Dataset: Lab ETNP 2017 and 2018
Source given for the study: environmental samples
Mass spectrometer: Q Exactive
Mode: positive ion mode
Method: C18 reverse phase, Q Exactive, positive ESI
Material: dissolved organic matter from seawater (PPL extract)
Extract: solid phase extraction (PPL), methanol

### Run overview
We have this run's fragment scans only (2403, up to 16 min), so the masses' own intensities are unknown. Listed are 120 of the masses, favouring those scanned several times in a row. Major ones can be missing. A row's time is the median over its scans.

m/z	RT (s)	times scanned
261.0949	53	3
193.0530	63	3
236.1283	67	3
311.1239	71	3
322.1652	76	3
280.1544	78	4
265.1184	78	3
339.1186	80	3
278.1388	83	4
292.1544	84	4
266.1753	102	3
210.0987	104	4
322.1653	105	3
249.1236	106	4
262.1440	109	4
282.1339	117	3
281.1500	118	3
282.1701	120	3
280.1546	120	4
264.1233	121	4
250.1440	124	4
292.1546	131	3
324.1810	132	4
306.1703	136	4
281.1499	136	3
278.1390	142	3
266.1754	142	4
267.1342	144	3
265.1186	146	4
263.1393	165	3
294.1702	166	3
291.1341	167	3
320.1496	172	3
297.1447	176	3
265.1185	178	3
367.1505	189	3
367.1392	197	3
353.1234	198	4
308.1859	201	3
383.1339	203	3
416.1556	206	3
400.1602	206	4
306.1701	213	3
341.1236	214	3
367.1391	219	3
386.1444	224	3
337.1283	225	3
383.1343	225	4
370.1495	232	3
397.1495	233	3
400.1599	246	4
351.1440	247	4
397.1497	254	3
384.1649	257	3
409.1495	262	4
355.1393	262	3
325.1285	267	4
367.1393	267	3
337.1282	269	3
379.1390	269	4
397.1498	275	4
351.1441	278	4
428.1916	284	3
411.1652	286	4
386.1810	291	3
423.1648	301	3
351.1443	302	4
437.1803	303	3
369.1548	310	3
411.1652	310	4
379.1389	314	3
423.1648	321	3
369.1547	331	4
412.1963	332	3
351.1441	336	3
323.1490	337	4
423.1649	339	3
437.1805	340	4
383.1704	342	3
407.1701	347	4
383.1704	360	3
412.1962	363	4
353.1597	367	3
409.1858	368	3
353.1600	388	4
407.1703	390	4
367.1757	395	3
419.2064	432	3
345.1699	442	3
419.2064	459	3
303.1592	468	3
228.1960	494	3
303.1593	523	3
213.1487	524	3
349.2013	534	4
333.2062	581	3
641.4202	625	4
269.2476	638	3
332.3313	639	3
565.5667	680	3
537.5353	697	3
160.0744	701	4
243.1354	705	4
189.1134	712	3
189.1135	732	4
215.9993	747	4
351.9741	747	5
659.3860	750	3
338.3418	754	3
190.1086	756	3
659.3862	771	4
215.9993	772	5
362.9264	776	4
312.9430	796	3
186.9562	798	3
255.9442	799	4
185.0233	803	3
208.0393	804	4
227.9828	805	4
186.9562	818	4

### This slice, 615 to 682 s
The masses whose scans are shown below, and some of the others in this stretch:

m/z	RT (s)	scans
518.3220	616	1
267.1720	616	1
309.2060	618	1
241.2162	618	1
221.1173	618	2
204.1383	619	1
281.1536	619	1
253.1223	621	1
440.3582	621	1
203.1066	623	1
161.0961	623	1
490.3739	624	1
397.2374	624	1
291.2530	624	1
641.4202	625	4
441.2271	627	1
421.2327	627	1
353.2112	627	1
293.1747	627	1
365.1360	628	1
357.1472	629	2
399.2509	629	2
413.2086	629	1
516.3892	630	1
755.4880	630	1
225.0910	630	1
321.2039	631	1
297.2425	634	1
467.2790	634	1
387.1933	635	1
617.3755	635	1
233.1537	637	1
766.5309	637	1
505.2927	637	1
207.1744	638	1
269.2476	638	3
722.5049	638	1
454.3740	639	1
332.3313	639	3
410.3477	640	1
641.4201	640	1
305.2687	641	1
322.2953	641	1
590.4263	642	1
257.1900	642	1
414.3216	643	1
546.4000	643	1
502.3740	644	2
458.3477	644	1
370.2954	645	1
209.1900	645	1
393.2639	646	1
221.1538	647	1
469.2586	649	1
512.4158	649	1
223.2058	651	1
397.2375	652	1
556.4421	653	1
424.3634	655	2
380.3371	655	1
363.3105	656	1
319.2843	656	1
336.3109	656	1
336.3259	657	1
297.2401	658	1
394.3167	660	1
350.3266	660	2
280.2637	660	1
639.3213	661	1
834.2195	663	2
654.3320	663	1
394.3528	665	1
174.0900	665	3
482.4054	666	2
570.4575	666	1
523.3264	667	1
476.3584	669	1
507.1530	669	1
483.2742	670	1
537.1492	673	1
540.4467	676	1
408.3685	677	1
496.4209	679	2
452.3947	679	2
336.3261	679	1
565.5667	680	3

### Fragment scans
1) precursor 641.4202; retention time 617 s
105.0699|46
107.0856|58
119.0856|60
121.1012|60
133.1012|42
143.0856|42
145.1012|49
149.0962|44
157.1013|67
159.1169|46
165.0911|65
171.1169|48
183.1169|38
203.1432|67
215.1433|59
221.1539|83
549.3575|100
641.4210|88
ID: The ion is C42H57O5+. Estimated probability 0.95. Class: Prenol lipids.
Possible structures for C42H58O6 [M+H-H2O]+ (probability):
  Fucoxanthin, CC(=O)OC1CC(C)(C)C(=C=CC(C)=CC=CC(C)=CC=CC=C(C)C=CC=C(C)C(=O)CC23OC2(C)CC(O)CC3(C)C)C(C)(O)C1 23%
  none of these 77%
Assigned peaks:
  m/z 641.4210 C42H57O5+ (precursor)
  m/z 549.3575 C35H49O5+ loss of C7H8
  m/z 221.1539 C14H21O2+
  m/z 215.1433 C15H19O+
  m/z 203.1432 C14H19O+
  m/z 183.1169 C14H15+
  m/z 171.1169 C13H15+
  m/z 165.0911 C10H13O2+
  m/z 159.1169 C12H15+
  m/z 157.1013 C12H13+
  m/z 149.0962 C10H13O+
  m/z 143.0856 C11H11+
  m/z 133.1012 C10H13+
  m/z 121.1012 C9H13+
  m/z 119.0856 C9H11+
  m/z 107.0856 C8H11+
  m/z 105.0699 C8H9+

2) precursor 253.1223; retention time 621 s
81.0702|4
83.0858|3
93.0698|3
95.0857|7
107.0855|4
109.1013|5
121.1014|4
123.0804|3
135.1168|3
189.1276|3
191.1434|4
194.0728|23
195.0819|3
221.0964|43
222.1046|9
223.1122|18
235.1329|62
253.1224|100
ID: Ion C17H17O2+, likely [M+H]+ of C17H16O2; structure open. This scan alone may not settle the call. Estimated probability 0.92.
Assigned peaks:
  m/z 253.1224 C17H17O2+ (precursor)
  m/z 223.1122 C16H15O+ loss of CH2O
  m/z 222.1046 C16H14O+•
  m/z 221.0964 C16H13O+ loss of CH4O
  m/z 194.0728 C14H10O+•
  m/z 123.0804 C8H11O+
  m/z 121.1014 C9H13+
  m/z 107.0855 C8H11+
  m/z 95.0857 C7H11+
  m/z 93.0698 C7H9+
  m/z 83.0858 C6H11+
  m/z 81.0702 C6H9+

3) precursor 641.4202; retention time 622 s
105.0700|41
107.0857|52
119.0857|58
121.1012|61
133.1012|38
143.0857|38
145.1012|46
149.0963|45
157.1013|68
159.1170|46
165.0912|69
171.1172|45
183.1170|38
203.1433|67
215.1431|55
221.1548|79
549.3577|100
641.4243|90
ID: The ion is C42H57O5+. Estimated probability 0.95. Class: Prenol lipids.
Possible structures for C42H58O6 [M+H-H2O]+ (probability):
  Fucoxanthin, CC(=O)OC1CC(C)(C)C(=C=CC(C)=CC=CC(C)=CC=CC=C(C)C=CC=C(C)C(=O)CC23OC2(C)CC(O)CC3(C)C)C(C)(O)C1 23%
  none of these 77%
Assigned peaks:
  m/z 641.4243 C42H57O5+ (precursor)
  m/z 549.3577 C35H49O5+ loss of C7H8
  m/z 221.1548 C14H21O2+
  m/z 215.1431 C15H19O+
  m/z 203.1433 C14H19O+
  m/z 183.1170 C14H15+
  m/z 171.1172 C13H15+
  m/z 165.0912 C10H13O2+
  m/z 159.1170 C12H15+
  m/z 157.1013 C12H13+
  m/z 149.0963 C10H13O+
  m/z 143.0857 C11H11+
  m/z 133.1012 C10H13+
  m/z 121.1012 C9H13+
  m/z 119.0857 C9H11+
  m/z 107.0857 C8H11+
  m/z 105.0700 C8H9+

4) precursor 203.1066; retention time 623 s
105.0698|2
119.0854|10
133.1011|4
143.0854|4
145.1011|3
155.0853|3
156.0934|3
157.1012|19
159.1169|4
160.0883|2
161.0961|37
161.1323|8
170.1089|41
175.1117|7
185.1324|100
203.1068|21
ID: The ion is C13H15O2+.

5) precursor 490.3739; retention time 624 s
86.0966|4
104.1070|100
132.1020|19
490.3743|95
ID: [M+H]+ of C26H51NO7; probably LDGCC 16:0, CCCCCCCCCCCCCCCC(=O)OCC(O)COC(OCC[N+](C)(C)C)C(=O)[O-] or a near isomer. Estimated probability 0.84.
Assigned peaks:
  m/z 490.3743 C26H52NO7+ (precursor)
  m/z 132.1020 C6H14NO2+
  m/z 104.1070 C5H14NO+

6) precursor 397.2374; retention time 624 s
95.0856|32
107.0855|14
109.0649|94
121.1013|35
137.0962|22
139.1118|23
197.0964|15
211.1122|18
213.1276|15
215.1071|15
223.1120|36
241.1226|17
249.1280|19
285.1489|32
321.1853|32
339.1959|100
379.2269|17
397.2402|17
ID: The ion is C25H33O4+. Estimated probability 1.00.
Assigned peaks:
  m/z 397.2402 C25H33O4+ (precursor)
  m/z 379.2269 C25H31O3+ loss of H2O
  m/z 339.1959 C22H27O3+ loss of C3H6O
  m/z 321.1853 C22H25O2+ loss of C3H8O2
  m/z 285.1489 C18H21O3+
  m/z 249.1280 C18H17O+
  m/z 241.1226 C16H17O2+
  m/z 223.1120 C16H15O+
  m/z 215.1071 C14H15O2+
  m/z 213.1276 C15H17O+
  m/z 211.1122 C15H15O+
  m/z 197.0964 C14H13O+
  m/z 139.1118 C9H15O+
  m/z 137.0962 C9H13O+
  m/z 121.1013 C9H13+
  m/z 109.0649 C7H9O+
  m/z 107.0855 C8H11+
  m/z 95.0856 C7H11+

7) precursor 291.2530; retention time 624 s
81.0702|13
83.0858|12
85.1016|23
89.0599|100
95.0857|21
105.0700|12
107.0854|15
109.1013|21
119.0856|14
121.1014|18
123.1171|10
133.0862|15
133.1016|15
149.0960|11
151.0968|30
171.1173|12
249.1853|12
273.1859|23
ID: Tentative composition C16H35O4+. Estimated probability 0.78.
Assigned peaks:
  m/z 151.0968 C6H15O4+
  m/z 133.1016 C10H13+
  m/z 123.1171 C9H15+
  m/z 121.1014 C9H13+
  m/z 119.0856 C9H11+
  m/z 109.1013 C8H13+
  m/z 107.0854 C8H11+
  m/z 105.0700 C8H9+
  m/z 95.0857 C7H11+
  m/z 85.1016 C6H13+
  m/z 83.0858 C6H11+
  m/z 81.0702 C6H9+

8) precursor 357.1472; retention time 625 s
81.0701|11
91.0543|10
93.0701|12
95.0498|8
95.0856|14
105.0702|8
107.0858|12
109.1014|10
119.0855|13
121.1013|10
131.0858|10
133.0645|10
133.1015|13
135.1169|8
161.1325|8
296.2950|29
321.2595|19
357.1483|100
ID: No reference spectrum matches. No formula scored well. By mass alone: 161.1325 C12H17+, 135.1169 C10H15+, 133.1015 C10H13+, 133.0645 C9H9O+, 131.0858 C10H11+, 121.1013 C9H13+, 119.0855 C9H11+, 109.1014 C8H13+, 107.0858 C8H11+, 105.0702 C8H9+, 95.0856 C7H11+, 93.0701 C7H9+, 91.0543 C7H7+, 81.0701 C6H9+. Possible markers: 91.0543 (benzyl or tropylium).

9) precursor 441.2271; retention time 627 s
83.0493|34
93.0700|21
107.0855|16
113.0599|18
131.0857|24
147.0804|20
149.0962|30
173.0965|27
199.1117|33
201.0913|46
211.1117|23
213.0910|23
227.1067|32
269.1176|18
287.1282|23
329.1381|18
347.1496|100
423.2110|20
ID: Tentative composition C26H33O6+. Estimated probability 0.84.
Assigned peaks:
  m/z 347.1496 C19H23O6+ loss of C7H10
  m/z 329.1381 C19H21O5+
  m/z 287.1282 C17H19O4+
  m/z 269.1176 C17H17O3+
  m/z 227.1067 C15H15O2+
  m/z 213.0910 C14H13O2+
  m/z 211.1117 C15H15O+
  m/z 201.0913 C13H13O2+
  m/z 199.1117 C14H15O+
  m/z 173.0965 C12H13O+
  m/z 149.0962 C10H13O+
  m/z 147.0804 C10H11O+
  m/z 131.0857 C10H11+
  m/z 113.0599 C6H9O2+
  m/z 107.0855 C8H11+
  m/z 93.0700 C7H9+
  m/z 83.0493 C5H7O+

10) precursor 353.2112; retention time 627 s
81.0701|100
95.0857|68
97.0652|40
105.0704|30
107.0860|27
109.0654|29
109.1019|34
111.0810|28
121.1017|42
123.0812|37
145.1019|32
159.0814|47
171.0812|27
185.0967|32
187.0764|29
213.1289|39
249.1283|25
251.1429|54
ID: The ion is C23H29O3+. Estimated probability 0.99.
Assigned peaks:
  m/z 251.1429 C18H19O+
  m/z 249.1283 C18H17O+
  m/z 187.0764 C12H11O2+
  m/z 185.0967 C13H13O+
  m/z 171.0812 C12H11O+
  m/z 159.0814 C11H11O+
  m/z 123.0812 C8H11O+
  m/z 121.1017 C9H13+
  m/z 111.0810 C7H11O+
  m/z 109.1019 C8H13+
  m/z 109.0654 C7H9O+
  m/z 107.0860 C8H11+
  m/z 105.0704 C8H9+
  m/z 97.0652 C6H9O+
  m/z 95.0857 C7H11+
  m/z 81.0701 C6H9+

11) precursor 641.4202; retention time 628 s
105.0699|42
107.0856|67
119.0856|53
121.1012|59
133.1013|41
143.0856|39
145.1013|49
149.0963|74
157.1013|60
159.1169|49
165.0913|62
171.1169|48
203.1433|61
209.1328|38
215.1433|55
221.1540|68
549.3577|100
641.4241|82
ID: The ion is C42H57O5+. Estimated probability 0.95. Class: Prenol lipids.
Possible structures for C42H58O6 [M+H-H2O]+ (probability):
  Fucoxanthin, CC(=O)OC1CC(C)(C)C(=C=CC(C)=CC=CC(C)=CC=CC=C(C)C=CC=C(C)C(=O)CC23OC2(C)CC(O)CC3(C)C)C(C)(O)C1 23%
  none of these 77%
Assigned peaks:
  m/z 641.4241 C42H57O5+ (precursor)
  m/z 549.3577 C35H49O5+ loss of C7H8
  m/z 221.1540 C14H21O2+
  m/z 215.1433 C15H19O+
  m/z 209.1328 C16H17+
  m/z 203.1433 C14H19O+
  m/z 171.1169 C13H15+
  m/z 165.0913 C10H13O2+
  m/z 159.1169 C12H15+
  m/z 157.1013 C12H13+
  m/z 149.0963 C10H13O+
  m/z 143.0856 C11H11+
  m/z 133.1013 C10H13+
  m/z 121.1012 C9H13+
  m/z 119.0856 C9H11+
  m/z 107.0856 C8H11+
  m/z 105.0699 C8H9+

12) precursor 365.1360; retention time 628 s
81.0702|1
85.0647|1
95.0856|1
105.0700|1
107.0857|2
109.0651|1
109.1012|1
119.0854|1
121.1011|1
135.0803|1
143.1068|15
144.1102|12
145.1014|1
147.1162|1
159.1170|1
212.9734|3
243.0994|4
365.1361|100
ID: Ion C20H22NaO5+, likely [M+Na]+ of C20H22O5; structure open. Estimated probability 0.88.
Assigned peaks:
  m/z 365.1361 C20H22NaO5+ (precursor)
  m/z 243.0994 C13H16NaO3+
  m/z 159.1170 C12H15+
  m/z 147.1162 C11H15+
  m/z 143.1068 C8H15O2+
  m/z 135.0803 C9H11O+
  m/z 121.1011 C9H13+
  m/z 119.0854 C9H11+
  m/z 109.1012 C8H13+
  m/z 109.0651 C7H9O+
  m/z 107.0857 C8H11+
  m/z 105.0700 C8H9+
  m/z 95.0856 C7H11+
  m/z 85.0647 C5H9O+
  m/z 81.0702 C6H9+

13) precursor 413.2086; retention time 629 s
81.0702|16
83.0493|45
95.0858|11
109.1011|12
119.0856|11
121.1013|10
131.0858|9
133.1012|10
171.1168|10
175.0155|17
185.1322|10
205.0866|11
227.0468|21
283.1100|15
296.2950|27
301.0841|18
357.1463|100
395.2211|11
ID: Tentative composition C23H34KO4+. This ion alone may not settle the call. Estimated probability 0.53.
Assigned peaks:
  m/z 357.1463 C19H26KO4+ loss of C4H8
  m/z 301.0841 C15H18KO4+
  m/z 283.1100 C16H20KO2+
  m/z 227.0468 C12H12KO2+
  m/z 205.0866 C12H13O3+
  m/z 185.1322 C14H17+
  m/z 175.0155 C8H8KO2+
  m/z 171.1168 C13H15+
  m/z 133.1012 C10H13+
  m/z 131.0858 C10H11+
  m/z 121.1013 C9H13+
  m/z 119.0856 C9H11+
  m/z 109.1011 C8H13+
  m/z 95.0858 C7H11+
  m/z 83.0493 C5H7O+
  m/z 81.0702 C6H9+

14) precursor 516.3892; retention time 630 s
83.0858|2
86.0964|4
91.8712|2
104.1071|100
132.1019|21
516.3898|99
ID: Tentatively LDGCC 18:1, CCCCCCCCC=CCCCCCCCC(=O)OCC(O)COC(OCC[N+](C)(C)C)C(=O)[O-] or a related isomer (C28H53NO7, [M+H]+). Estimated probability 0.63.
Assigned peaks:
  m/z 516.3898 C28H54NO7+ (precursor)
  m/z 132.1019 C6H14NO2+
  m/z 104.1071 C5H14NO+
  m/z 86.0964 C5H12N+

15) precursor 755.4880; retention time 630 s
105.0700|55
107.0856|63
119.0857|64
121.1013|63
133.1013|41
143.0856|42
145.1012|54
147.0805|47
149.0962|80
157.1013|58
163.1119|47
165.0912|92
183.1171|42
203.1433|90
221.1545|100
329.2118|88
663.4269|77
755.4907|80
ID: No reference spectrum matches. Formula candidates: C48H67O7+ 0.69. If right, neutral C48H66O7, [M+H]+. Under C48H67O7+: peaks explained: 663.4269 C41H59O7+, 329.2118 C21H29O3+, 221.1545 C14H21O2+, 203.1433 C14H19O+, 183.1171 C14H15+, 165.0912 C10H13O2+, 163.1119 C11H15O+, 157.1013 C12H13+, 149.0962 C10H13O+, 147.0805 C10H11O+, 143.0856 C11H11+, 133.1013 C10H13+, 121.1013 C9H13+, 119.0857 C9H11+, 107.0856 C8H11+, 105.0700 C8H9+.

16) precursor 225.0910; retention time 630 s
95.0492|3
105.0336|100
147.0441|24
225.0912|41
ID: [M+H]+ of C15H12O2, probably Dibenzoylmethane, O=C(CC(=O)c1ccccc1)c1ccccc1. Estimated probability 0.77.
Possible structures for C15H12O2 [M+H]+ (probability):
  Dibenzoylmethane, O=C(CC(=O)c1ccccc1)c1ccccc1 77%
  none of these 23%
Assigned peaks:
  m/z 225.0912 C15H13O2+ (precursor)
  m/z 147.0441 C9H7O2+ (piece *C(=O)CC(=O)c1ccccc1)
  m/z 105.0336 C7H5O+ benzoyl

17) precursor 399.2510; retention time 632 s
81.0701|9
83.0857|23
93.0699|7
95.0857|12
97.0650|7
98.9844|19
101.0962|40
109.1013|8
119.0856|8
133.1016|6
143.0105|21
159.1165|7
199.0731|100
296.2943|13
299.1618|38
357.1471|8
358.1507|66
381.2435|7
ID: [M+H]+ of C18H39O7P, probably Tri(butoxyethyl)phosphate, CCCCOCCOP(=O)(OCCOCCCC)OCCOCCCC. Estimated probability 0.76. Class: Organic phosphoric acids and derivatives.
Possible structures for C18H39O7P [M+H]+ (probability):
  Tri(butoxyethyl)phosphate, CCCCOCCOP(=O)(OCCOCCCC)OCCOCCCC 76%
  tris(6-hydroxyhexyl) phosphate, O=P(OCCCCCCO)(OCCCCCCO)OCCCCCCO 4%
  none of these 20%
Assigned peaks:
  m/z 299.1618 C12H28O6P+ (piece *OP(=O)(OCCOCCCC)OCCOCCCC)
  m/z 199.0731 C6H16O5P+
  m/z 159.1165 C12H15+
  m/z 143.0105 C2H8O5P+
  m/z 133.1016 C10H13+
  m/z 119.0856 C9H11+
  m/z 109.1013 C8H13+
  m/z 101.0962 C6H13O+ (piece *CCOCCCC)
  m/z 98.9844 H4O4P+
  m/z 97.0650 C6H9O+
  m/z 95.0857 C7H11+
  m/z 93.0699 C7H9+
  m/z 83.0857 C6H11+
  m/z 81.0701 C6H9+

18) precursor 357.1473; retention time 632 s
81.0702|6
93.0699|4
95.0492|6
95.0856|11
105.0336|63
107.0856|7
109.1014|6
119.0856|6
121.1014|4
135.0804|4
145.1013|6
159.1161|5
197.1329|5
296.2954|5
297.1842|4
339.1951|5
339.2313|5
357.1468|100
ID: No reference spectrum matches. No formula scored well. By mass alone: 135.0804 C9H11O+, 121.1014 C9H13+, 119.0856 C9H11+, 109.1014 C8H13+, 107.0856 C8H11+, 95.0856 C7H11+, 95.0492 C6H7O+, 93.0699 C7H9+, 81.0702 C6H9+.

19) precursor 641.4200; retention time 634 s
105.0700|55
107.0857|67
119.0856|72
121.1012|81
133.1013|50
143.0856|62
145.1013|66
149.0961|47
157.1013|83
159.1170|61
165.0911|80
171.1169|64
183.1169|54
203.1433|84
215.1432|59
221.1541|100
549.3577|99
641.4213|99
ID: The ion is C42H57O5+. Estimated probability 0.95. Class: Prenol lipids.
Possible structures for C42H58O6 [M+H-H2O]+ (probability):
  Fucoxanthin, CC(=O)OC1CC(C)(C)C(=C=CC(C)=CC=CC(C)=CC=CC=C(C)C=CC=C(C)C(=O)CC23OC2(C)CC(O)CC3(C)C)C(C)(O)C1 23%
  none of these 77%
Assigned peaks:
  m/z 641.4213 C42H57O5+ (precursor)
  m/z 549.3577 C35H49O5+ loss of C7H8
  m/z 221.1541 C14H21O2+
  m/z 215.1432 C15H19O+
  m/z 203.1433 C14H19O+
  m/z 183.1169 C14H15+
  m/z 171.1169 C13H15+
  m/z 165.0911 C10H13O2+
  m/z 159.1170 C12H15+
  m/z 157.1013 C12H13+
  m/z 149.0961 C10H13O+
  m/z 143.0856 C11H11+
  m/z 133.1013 C10H13+
  m/z 121.1012 C9H13+
  m/z 119.0856 C9H11+
  m/z 107.0857 C8H11+
  m/z 105.0700 C8H9+

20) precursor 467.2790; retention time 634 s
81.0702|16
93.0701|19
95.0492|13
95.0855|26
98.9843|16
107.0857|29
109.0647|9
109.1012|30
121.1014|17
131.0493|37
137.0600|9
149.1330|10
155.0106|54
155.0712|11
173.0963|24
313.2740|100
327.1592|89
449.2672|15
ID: Tentative composition C29H39O5+. Estimated probability 0.57.
Assigned peaks:
  m/z 327.1592 C20H23O4+
  m/z 173.0963 C12H13O+
  m/z 155.0712 C8H11O3+
  m/z 149.1330 C11H17+
  m/z 137.0600 C8H9O2+
  m/z 131.0493 C9H7O+
  m/z 121.1014 C9H13+
  m/z 109.1012 C8H13+
  m/z 109.0647 C7H9O+
  m/z 107.0857 C8H11+
  m/z 95.0855 C7H11+
  m/z 95.0492 C6H7O+
  m/z 93.0701 C7H9+
  m/z 81.0702 C6H9+

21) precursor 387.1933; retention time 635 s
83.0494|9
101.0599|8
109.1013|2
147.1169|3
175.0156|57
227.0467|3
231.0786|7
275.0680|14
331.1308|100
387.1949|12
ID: Tentative composition C21H27N2O5+.

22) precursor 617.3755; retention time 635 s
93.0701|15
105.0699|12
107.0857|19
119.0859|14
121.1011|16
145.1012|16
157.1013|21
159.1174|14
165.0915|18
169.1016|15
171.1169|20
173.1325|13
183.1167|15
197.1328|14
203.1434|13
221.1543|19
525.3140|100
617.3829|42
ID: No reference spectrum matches. Formula candidates: C29H53N4O10+ 0.53; C39H54O4P+ 0.24. If right, neutral C29H52N4O10, [M+H]+. Under C29H53N4O10+: assigned product ions: 525.3140 C22H45N4O10+, 221.1543 C14H21O2+, 203.1434 C14H19O+, 197.1328 C15H17+, 183.1167 C14H15+, 173.1325 C13H17+, 171.1169 C13H15+, 169.1016 C13H13+, 165.0915 C10H13O2+, 159.1174 C12H15+, 157.1013 C12H13+, 121.1011 C9H13+, 119.0859 C9H11+, 107.0857 C8H11+, 105.0699 C8H9+, 93.0701 C7H9+.

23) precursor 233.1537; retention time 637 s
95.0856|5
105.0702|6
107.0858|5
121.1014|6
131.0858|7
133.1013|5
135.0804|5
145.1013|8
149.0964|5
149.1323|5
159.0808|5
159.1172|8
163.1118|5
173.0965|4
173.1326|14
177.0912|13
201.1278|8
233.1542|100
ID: The ion is C15H21O2+. This scan alone may not settle the call. Estimated probability 0.98.
Assigned peaks:
  m/z 233.1542 C15H21O2+ (precursor)
  m/z 201.1278 C14H17O+ loss of CH4O
  m/z 177.0912 C11H13O2+ loss of C4H8
  m/z 173.1326 C13H17+ loss of C2H4O2
  m/z 173.0965 C12H13O+ loss of C3H8O
  m/z 163.1118 C11H15O+ loss of C4H6O
  m/z 159.1172 C12H15+ loss of C3H6O2
  m/z 159.0808 C11H11O+ loss of C4H10O
  m/z 149.1323 C11H17+ loss of C4H4O2
  m/z 149.0964 C10H13O+ loss of C5H8O
  m/z 135.0804 C9H11O+ loss of C6H10O
  m/z 133.1013 C10H13+
  m/z 131.0858 C10H11+
  m/z 121.1014 C9H13+
  m/z 107.0858 C8H11+
  m/z 105.0702 C8H9+
  m/z 95.0856 C7H11+

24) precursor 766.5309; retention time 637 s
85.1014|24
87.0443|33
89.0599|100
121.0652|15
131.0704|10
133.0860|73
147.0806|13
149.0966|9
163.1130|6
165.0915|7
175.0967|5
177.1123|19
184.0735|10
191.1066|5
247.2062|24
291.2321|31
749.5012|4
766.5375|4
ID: Tentatively CCCCCCCCCc1ccc(OCCOCCOCCOCCOCCOCCOCCOCCOCCOCCOCCOCCO)cc1 or a related isomer (C39H72O13, [M+NH4]+). Estimated probability 0.52.
Possible structures for C39H72O13 [M+NH4]+ (probability):
  CCCCCCCCCc1ccc(OCCOCCOCCOCCOCCOCCOCCOCCOCCOCCOCCOCCO)cc1 33%
  CCCCCCC(C)(C)c1ccc(OCCOCCOCCOCCOCCOCCOCCOCCOCCOCCOCCOCCO)cc1 4%
  none of these 63%
Assigned peaks:
  m/z 766.5375 C39H76NO13+ (precursor)
  m/z 291.2321 C19H31O2+
  m/z 247.2062 C17H27O+
  m/z 191.1066 C12H15O2+
  m/z 177.1123 C8H17O4+
  m/z 175.0967 C8H15O4+
  m/z 165.0915 C10H13O2+
  m/z 149.0966 C10H13O+
  m/z 147.0806 C10H11O+
  m/z 133.0860 C6H13O3+
  m/z 131.0704 C6H11O3+
  m/z 121.0652 C8H9O+
  m/z 89.0599 C4H9O2+
  m/z 87.0443 C4H7O2+
  m/z 85.1014 C6H13+

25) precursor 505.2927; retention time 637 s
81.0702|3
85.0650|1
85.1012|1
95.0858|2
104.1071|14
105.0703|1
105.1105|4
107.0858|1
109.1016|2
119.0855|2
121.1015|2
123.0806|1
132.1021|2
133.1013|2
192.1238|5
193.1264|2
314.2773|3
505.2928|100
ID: Tentative composition C27H46KO6+. This ion alone may not settle the call.

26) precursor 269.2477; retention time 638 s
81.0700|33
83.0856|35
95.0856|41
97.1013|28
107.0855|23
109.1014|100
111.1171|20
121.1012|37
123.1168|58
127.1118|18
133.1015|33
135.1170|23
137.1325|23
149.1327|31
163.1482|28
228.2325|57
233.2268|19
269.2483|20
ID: Ion C17H33O2+, likely [M+H]+ of C17H32O2; structure open. Estimated probability 0.80.
Assigned peaks:
  m/z 269.2483 C17H33O2+ (precursor)
  m/z 233.2268 C17H29+ loss of 2 H2O
  m/z 137.1325 C10H17+
  m/z 135.1170 C10H15+
  m/z 133.1015 C10H13+
  m/z 127.1118 C8H15O+
  m/z 123.1168 C9H15+
  m/z 121.1012 C9H13+
  m/z 111.1171 C8H15+
  m/z 109.1014 C8H13+
  m/z 107.0855 C8H11+
  m/z 97.1013 C7H13+
  m/z 95.0856 C7H11+
  m/z 83.0856 C6H11+
  m/z 81.0700 C6H9+

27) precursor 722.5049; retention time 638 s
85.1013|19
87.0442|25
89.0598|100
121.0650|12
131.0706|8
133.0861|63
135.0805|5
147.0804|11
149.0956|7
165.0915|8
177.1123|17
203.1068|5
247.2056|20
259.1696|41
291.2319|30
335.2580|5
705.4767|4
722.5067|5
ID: Tentatively CCCCCCCCCc1ccc(OCCOCCOCCOCCOCCOCCOCCOCCOCCOCCOCCO)cc1 or a related isomer (C37H68O12, [M+NH4]+). Estimated probability 0.52. Class: Phenol ethers.
Possible structures for C37H68O12 [M+NH4]+ (probability):
  CCCCCCCCCc1ccc(OCCOCCOCCOCCOCCOCCOCCOCCOCCOCCOCCO)cc1 34%
  CCCCCCC(C)(C)c1ccc(OCCOCCOCCOCCOCCOCCOCCOCCOCCOCCOCCO)cc1 9%
  CCC(C)CCC(CC)c1ccc(OCCOCCOCCOCCOCCOCCOCCOCCOCCOCCOCCO)cc1 4%
  none of these 53%
Assigned peaks:
  m/z 722.5067 C37H72NO12+ (precursor)
  m/z 335.2580 C21H35O3+
  m/z 291.2319 C19H31O2+
  m/z 259.1696 C17H23O2+
  m/z 247.2056 C17H27O+
  m/z 203.1068 C13H15O2+
  m/z 177.1123 C8H17O4+
  m/z 165.0915 C10H13O2+
  m/z 149.0956 C10H13O+
  m/z 147.0804 C10H11O+
  m/z 135.0805 C9H11O+
  m/z 133.0861 C6H13O3+
  m/z 131.0706 C6H11O3+
  m/z 121.0650 C8H9O+
  m/z 89.0598 C4H9O2+
  m/z 87.0442 C4H7O2+
  m/z 85.1013 C6H13+

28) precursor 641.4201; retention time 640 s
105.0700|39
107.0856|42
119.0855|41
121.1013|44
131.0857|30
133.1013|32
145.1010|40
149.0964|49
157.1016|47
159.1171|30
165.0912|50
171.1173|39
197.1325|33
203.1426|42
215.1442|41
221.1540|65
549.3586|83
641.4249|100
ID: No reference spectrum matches. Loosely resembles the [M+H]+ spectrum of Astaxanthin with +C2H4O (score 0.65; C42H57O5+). Formula candidates: C42H57O5+ 0.81. If right, neutral C42H56O5, [M+H]+. Under C42H57O5+: assigned product ions: 549.3586 C35H49O5+, 221.1540 C14H21O2+, 215.1442 C15H19O+, 203.1426 C14H19O+, 197.1325 C15H17+, 171.1173 C13H15+, 165.0912 C10H13O2+, 159.1171 C12H15+, 157.1016 C12H13+, 149.0964 C10H13O+, 133.1013 C10H13+, 131.0857 C10H11+, 121.1013 C9H13+, 119.0855 C9H11+, 107.0856 C8H11+, 105.0700 C8H9+.

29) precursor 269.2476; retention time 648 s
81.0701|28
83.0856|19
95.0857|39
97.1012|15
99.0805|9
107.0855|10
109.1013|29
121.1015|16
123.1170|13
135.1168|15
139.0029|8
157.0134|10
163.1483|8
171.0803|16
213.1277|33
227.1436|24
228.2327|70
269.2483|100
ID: The ion is C17H33O2+. Estimated probability 1.00.
Assigned peaks:
  m/z 269.2483 C17H33O2+ (precursor)
  m/z 135.1168 C10H15+
  m/z 123.1170 C9H15+
  m/z 121.1015 C9H13+
  m/z 109.1013 C8H13+
  m/z 107.0855 C8H11+
  m/z 99.0805 C6H11O+
  m/z 97.1012 C7H13+
  m/z 95.0857 C7H11+
  m/z 83.0856 C6H11+
  m/z 81.0701 C6H9+

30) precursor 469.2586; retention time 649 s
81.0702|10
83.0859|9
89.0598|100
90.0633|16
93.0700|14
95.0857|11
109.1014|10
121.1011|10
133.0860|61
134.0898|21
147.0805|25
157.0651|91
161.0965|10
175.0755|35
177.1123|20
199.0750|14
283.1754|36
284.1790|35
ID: Tentative composition C28H37O6+. Estimated probability 0.59.
Assigned peaks:
  m/z 199.0750 C13H11O2+
  m/z 175.0755 C11H11O2+
  m/z 161.0965 C11H13O+
  m/z 157.0651 C11H9O+
  m/z 147.0805 C10H11O+
  m/z 121.1011 C9H13+
  m/z 109.1014 C8H13+
  m/z 95.0857 C7H11+
  m/z 93.0700 C7H9+
  m/z 83.0859 C6H11+
  m/z 81.0702 C6H9+

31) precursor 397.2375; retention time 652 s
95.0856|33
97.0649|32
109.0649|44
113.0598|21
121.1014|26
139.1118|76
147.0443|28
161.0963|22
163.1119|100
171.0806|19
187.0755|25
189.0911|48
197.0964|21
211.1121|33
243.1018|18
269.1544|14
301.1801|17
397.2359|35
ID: Tentative composition C25H33O4+. Estimated probability 0.81.
Assigned peaks:
  m/z 397.2359 C25H33O4+ (precursor)
  m/z 301.1801 C19H25O3+ loss of C6H8O
  m/z 269.1544 C18H21O2+
  m/z 243.1018 C15H15O3+
  m/z 211.1121 C15H15O+
  m/z 197.0964 C14H13O+
  m/z 189.0911 C12H13O2+
  m/z 187.0755 C12H11O2+
  m/z 171.0806 C12H11O+
  m/z 163.1119 C11H15O+
  m/z 161.0963 C11H13O+
  m/z 147.0443 C9H7O2+
  m/z 139.1118 C9H15O+
  m/z 121.1014 C9H13+
  m/z 113.0598 C6H9O2+
  m/z 109.0649 C7H9O+
  m/z 97.0649 C6H9O+
  m/z 95.0856 C7H11+

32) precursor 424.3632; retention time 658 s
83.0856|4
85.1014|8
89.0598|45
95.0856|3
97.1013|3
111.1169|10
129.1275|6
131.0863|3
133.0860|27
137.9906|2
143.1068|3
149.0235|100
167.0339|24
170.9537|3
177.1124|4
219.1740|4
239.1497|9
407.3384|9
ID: The ion is C22H50NO6+.

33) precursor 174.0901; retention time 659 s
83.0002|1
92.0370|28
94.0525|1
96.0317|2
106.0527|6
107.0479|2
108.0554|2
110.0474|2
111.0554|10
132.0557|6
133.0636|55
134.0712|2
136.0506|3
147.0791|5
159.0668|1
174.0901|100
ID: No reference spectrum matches. No formula scored well. By mass alone: 132.0557 C7H6N3+.

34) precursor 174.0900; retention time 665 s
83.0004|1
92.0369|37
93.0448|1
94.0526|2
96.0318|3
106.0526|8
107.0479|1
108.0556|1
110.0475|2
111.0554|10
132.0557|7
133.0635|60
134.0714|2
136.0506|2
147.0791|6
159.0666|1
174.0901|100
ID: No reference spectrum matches. No formula scored well. By mass alone: 132.0557 C7H6N3+.

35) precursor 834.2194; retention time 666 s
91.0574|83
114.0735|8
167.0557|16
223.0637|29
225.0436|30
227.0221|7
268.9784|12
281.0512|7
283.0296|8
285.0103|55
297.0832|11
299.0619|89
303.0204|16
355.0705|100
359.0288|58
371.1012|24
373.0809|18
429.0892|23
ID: Likely siloxane background ion. Estimated probability 0.95.

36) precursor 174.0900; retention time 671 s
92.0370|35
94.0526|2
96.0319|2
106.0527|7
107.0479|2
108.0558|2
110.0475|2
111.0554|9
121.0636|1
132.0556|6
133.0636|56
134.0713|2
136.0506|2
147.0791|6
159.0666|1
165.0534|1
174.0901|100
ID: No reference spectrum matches. No formula scored well. Precursor loses HCN to 147.0791. By mass alone: 132.0556 C7H6N3+.

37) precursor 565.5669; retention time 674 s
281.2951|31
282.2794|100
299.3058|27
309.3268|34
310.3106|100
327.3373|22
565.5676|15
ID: [M+H]+ of C36H72N2O2; probably N-[2-(hexadecanoylamino)ethyl]octadecanamide, CCCCCCCCCCCCCCCCCC(=O)NCCNC(=O)CCCCCCCCCCCCCCC or a near isomer. Estimated probability 0.73. Class: Fatty Acyls.
Assigned peaks:
  m/z 565.5676 C36H73N2O2+ (precursor)
  m/z 327.3373 C20H43N2O+
  m/z 310.3106 C20H40NO+
  m/z 309.3268 C20H41N2+
  m/z 299.3058 C18H39N2O+
  m/z 282.2794 C18H36NO+
  m/z 281.2951 C18H37N2+

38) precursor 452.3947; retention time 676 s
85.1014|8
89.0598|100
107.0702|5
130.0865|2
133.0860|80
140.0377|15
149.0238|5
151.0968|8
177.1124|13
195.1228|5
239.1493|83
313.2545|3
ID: [M+NH4]+ of C24H50O6; probably CCCCCCCCCCCCCCOCCOCCOCCOCCOCCO or a near isomer. Estimated probability 0.74. Class: Organooxygen compounds.
Assigned peaks:
  m/z 239.1493 C10H23O6+
  m/z 195.1228 C8H19O5+
  m/z 151.0968 C6H15O4+
  m/z 107.0702 C4H11O3+
  m/z 85.1014 C6H13+

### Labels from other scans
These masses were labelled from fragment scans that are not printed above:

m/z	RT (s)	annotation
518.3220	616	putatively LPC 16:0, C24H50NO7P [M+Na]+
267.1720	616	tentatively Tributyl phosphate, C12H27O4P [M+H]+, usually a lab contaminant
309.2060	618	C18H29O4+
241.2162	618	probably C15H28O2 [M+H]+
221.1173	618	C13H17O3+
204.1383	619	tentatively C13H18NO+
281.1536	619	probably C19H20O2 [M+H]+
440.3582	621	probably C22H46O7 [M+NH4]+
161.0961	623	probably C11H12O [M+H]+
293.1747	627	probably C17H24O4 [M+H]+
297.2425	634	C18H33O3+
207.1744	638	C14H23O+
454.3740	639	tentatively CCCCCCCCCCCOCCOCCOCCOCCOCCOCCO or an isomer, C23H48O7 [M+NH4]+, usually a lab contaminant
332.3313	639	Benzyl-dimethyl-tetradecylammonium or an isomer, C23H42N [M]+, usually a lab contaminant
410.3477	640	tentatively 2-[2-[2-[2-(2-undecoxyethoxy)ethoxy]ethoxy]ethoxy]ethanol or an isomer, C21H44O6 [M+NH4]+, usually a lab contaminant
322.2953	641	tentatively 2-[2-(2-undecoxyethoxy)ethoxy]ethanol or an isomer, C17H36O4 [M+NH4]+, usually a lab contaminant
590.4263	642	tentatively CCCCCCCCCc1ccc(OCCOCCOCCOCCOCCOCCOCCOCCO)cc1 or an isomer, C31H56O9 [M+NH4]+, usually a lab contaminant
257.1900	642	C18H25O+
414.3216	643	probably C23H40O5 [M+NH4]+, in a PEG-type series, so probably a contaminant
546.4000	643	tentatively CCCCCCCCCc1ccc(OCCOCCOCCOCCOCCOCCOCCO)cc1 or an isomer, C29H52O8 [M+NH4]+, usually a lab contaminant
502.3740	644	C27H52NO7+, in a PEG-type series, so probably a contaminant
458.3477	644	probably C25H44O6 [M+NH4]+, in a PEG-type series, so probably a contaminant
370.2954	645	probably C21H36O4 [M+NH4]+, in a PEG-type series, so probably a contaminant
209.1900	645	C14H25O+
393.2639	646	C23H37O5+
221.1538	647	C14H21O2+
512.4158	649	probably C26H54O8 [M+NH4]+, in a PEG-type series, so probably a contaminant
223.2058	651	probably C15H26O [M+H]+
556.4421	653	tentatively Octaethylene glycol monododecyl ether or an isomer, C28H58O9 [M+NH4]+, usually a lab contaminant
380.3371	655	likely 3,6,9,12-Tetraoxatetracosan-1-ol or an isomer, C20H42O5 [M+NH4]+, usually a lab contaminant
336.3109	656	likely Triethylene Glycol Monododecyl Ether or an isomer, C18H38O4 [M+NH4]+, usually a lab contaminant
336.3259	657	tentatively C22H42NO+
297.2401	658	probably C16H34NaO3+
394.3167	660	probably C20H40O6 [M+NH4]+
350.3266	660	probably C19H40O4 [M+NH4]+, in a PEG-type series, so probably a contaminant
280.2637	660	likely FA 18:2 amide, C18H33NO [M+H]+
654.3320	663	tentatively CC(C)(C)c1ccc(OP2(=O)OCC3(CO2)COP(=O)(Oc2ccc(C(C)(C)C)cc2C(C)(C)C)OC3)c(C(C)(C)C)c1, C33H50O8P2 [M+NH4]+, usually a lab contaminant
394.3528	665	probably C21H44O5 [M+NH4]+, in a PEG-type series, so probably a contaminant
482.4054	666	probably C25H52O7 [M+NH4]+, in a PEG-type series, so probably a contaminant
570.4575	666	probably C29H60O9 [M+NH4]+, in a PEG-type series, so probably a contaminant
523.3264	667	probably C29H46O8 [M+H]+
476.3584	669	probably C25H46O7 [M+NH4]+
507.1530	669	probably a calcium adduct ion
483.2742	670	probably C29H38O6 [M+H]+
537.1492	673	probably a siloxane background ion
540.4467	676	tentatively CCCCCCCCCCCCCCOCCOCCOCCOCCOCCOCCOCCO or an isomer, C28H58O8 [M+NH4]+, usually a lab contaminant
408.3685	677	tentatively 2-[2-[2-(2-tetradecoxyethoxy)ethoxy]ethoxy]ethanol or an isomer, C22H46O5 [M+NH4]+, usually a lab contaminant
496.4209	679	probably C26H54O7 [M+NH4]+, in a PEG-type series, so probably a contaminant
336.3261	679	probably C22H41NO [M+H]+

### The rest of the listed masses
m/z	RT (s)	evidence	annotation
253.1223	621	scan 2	probably C17H16O2 [M+H]+
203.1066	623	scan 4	probably C13H15O2+
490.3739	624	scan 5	likely LDGCC 16:0 or an isomer, C26H51NO7 [M+H]+
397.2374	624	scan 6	C25H33O4+
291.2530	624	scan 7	tentatively C16H35O4+
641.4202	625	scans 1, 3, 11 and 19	C42H57O5+
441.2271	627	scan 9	tentatively C26H33O6+
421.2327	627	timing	probably [M+Na]+ of the molecule that gives 399.2509 (likely Tri(butoxyethyl)phosphate), usually a lab contaminant
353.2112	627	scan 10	C23H29O3+
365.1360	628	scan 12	probably C20H22O5 [M+Na]+
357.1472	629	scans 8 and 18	unknown
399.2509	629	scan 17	likely Tri(butoxyethyl)phosphate, C18H39O7P [M+H]+, usually a lab contaminant
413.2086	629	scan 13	tentatively C23H34KO4+
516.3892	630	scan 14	tentatively LDGCC 18:1 or an isomer, C28H53NO7 [M+H]+
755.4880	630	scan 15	unknown
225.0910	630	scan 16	likely Dibenzoylmethane, C15H12O2 [M+H]+
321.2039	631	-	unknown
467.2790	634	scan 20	tentatively C29H39O5+
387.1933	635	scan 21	tentatively C21H27N2O5+
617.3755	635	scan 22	unknown
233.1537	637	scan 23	probably C15H21O2+
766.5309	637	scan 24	tentatively CCCCCCCCCc1ccc(OCCOCCOCCOCCOCCOCCOCCOCCOCCOCCOCCOCCO)cc1 or an isomer, C39H72O13 [M+NH4]+, usually a lab contaminant
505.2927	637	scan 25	tentatively C27H46KO6+
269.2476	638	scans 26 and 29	probably C17H32O2 [M+H]+
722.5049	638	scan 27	tentatively CCCCCCCCCc1ccc(OCCOCCOCCOCCOCCOCCOCCOCCOCCOCCOCCO)cc1 or an isomer, C37H68O12 [M+NH4]+, usually a lab contaminant
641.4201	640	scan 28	unknown
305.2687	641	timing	probably [M+H]+ of the molecule that gives 322.2953 (tentatively 2-[2-(2-undecoxyethoxy)ethoxy]ethanol or an isomer), usually a lab contaminant
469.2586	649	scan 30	tentatively C28H37O6+
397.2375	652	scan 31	tentatively C25H33O4+
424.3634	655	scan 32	probably C22H50NO6+, in a PEG-type series, so probably a contaminant
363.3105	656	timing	probably [M+H]+ of the molecule that gives 380.3371 (likely 3,6,9,12-Tetraoxatetracosan-1-ol or an isomer), usually a lab contaminant
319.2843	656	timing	probably [M+H]+ of the molecule that gives 336.3109 (likely Triethylene Glycol Monododecyl Ether or an isomer), usually a lab contaminant
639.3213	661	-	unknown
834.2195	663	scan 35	probably a siloxane background ion
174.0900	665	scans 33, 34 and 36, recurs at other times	unknown (perhaps background, or a peak's tail)
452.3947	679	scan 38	likely CCCCCCCCCCCCCCOCCOCCOCCOCCOCCO or an isomer, C24H50O6 [M+NH4]+, usually a lab contaminant
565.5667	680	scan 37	likely N-[2-(hexadecanoylamino)ethyl]octadecanamide or an isomer, C36H72N2O2 [M+H]+, usually a lab contaminant

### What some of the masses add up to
- At 629 s, 2 masses probably come from one molecule, likely Tri(butoxyethyl)phosphate (C18H39O7P), usually a lab contaminant: 399.2509 [M+H]+ and 421.2327 [M+Na]+.
- At 641 s, 2 masses probably come from one molecule, tentatively 2-[2-(2-undecoxyethoxy)ethoxy]ethanol or an isomer (C17H36O4), usually a lab contaminant: 322.2953 [M+NH4]+ and 305.2687 [M+H]+.
- At 655 s, 2 masses probably come from one molecule, likely 3,6,9,12-Tetraoxatetracosan-1-ol or an isomer (C20H42O5), usually a lab contaminant: 380.3371 [M+NH4]+ and 363.3105 [M+H]+.
- At 656 s, 2 masses probably come from one molecule, likely Triethylene Glycol Monododecyl Ether or an isomer (C18H38O4), usually a lab contaminant: 336.3109 [M+NH4]+ and 319.2843 [M+H]+.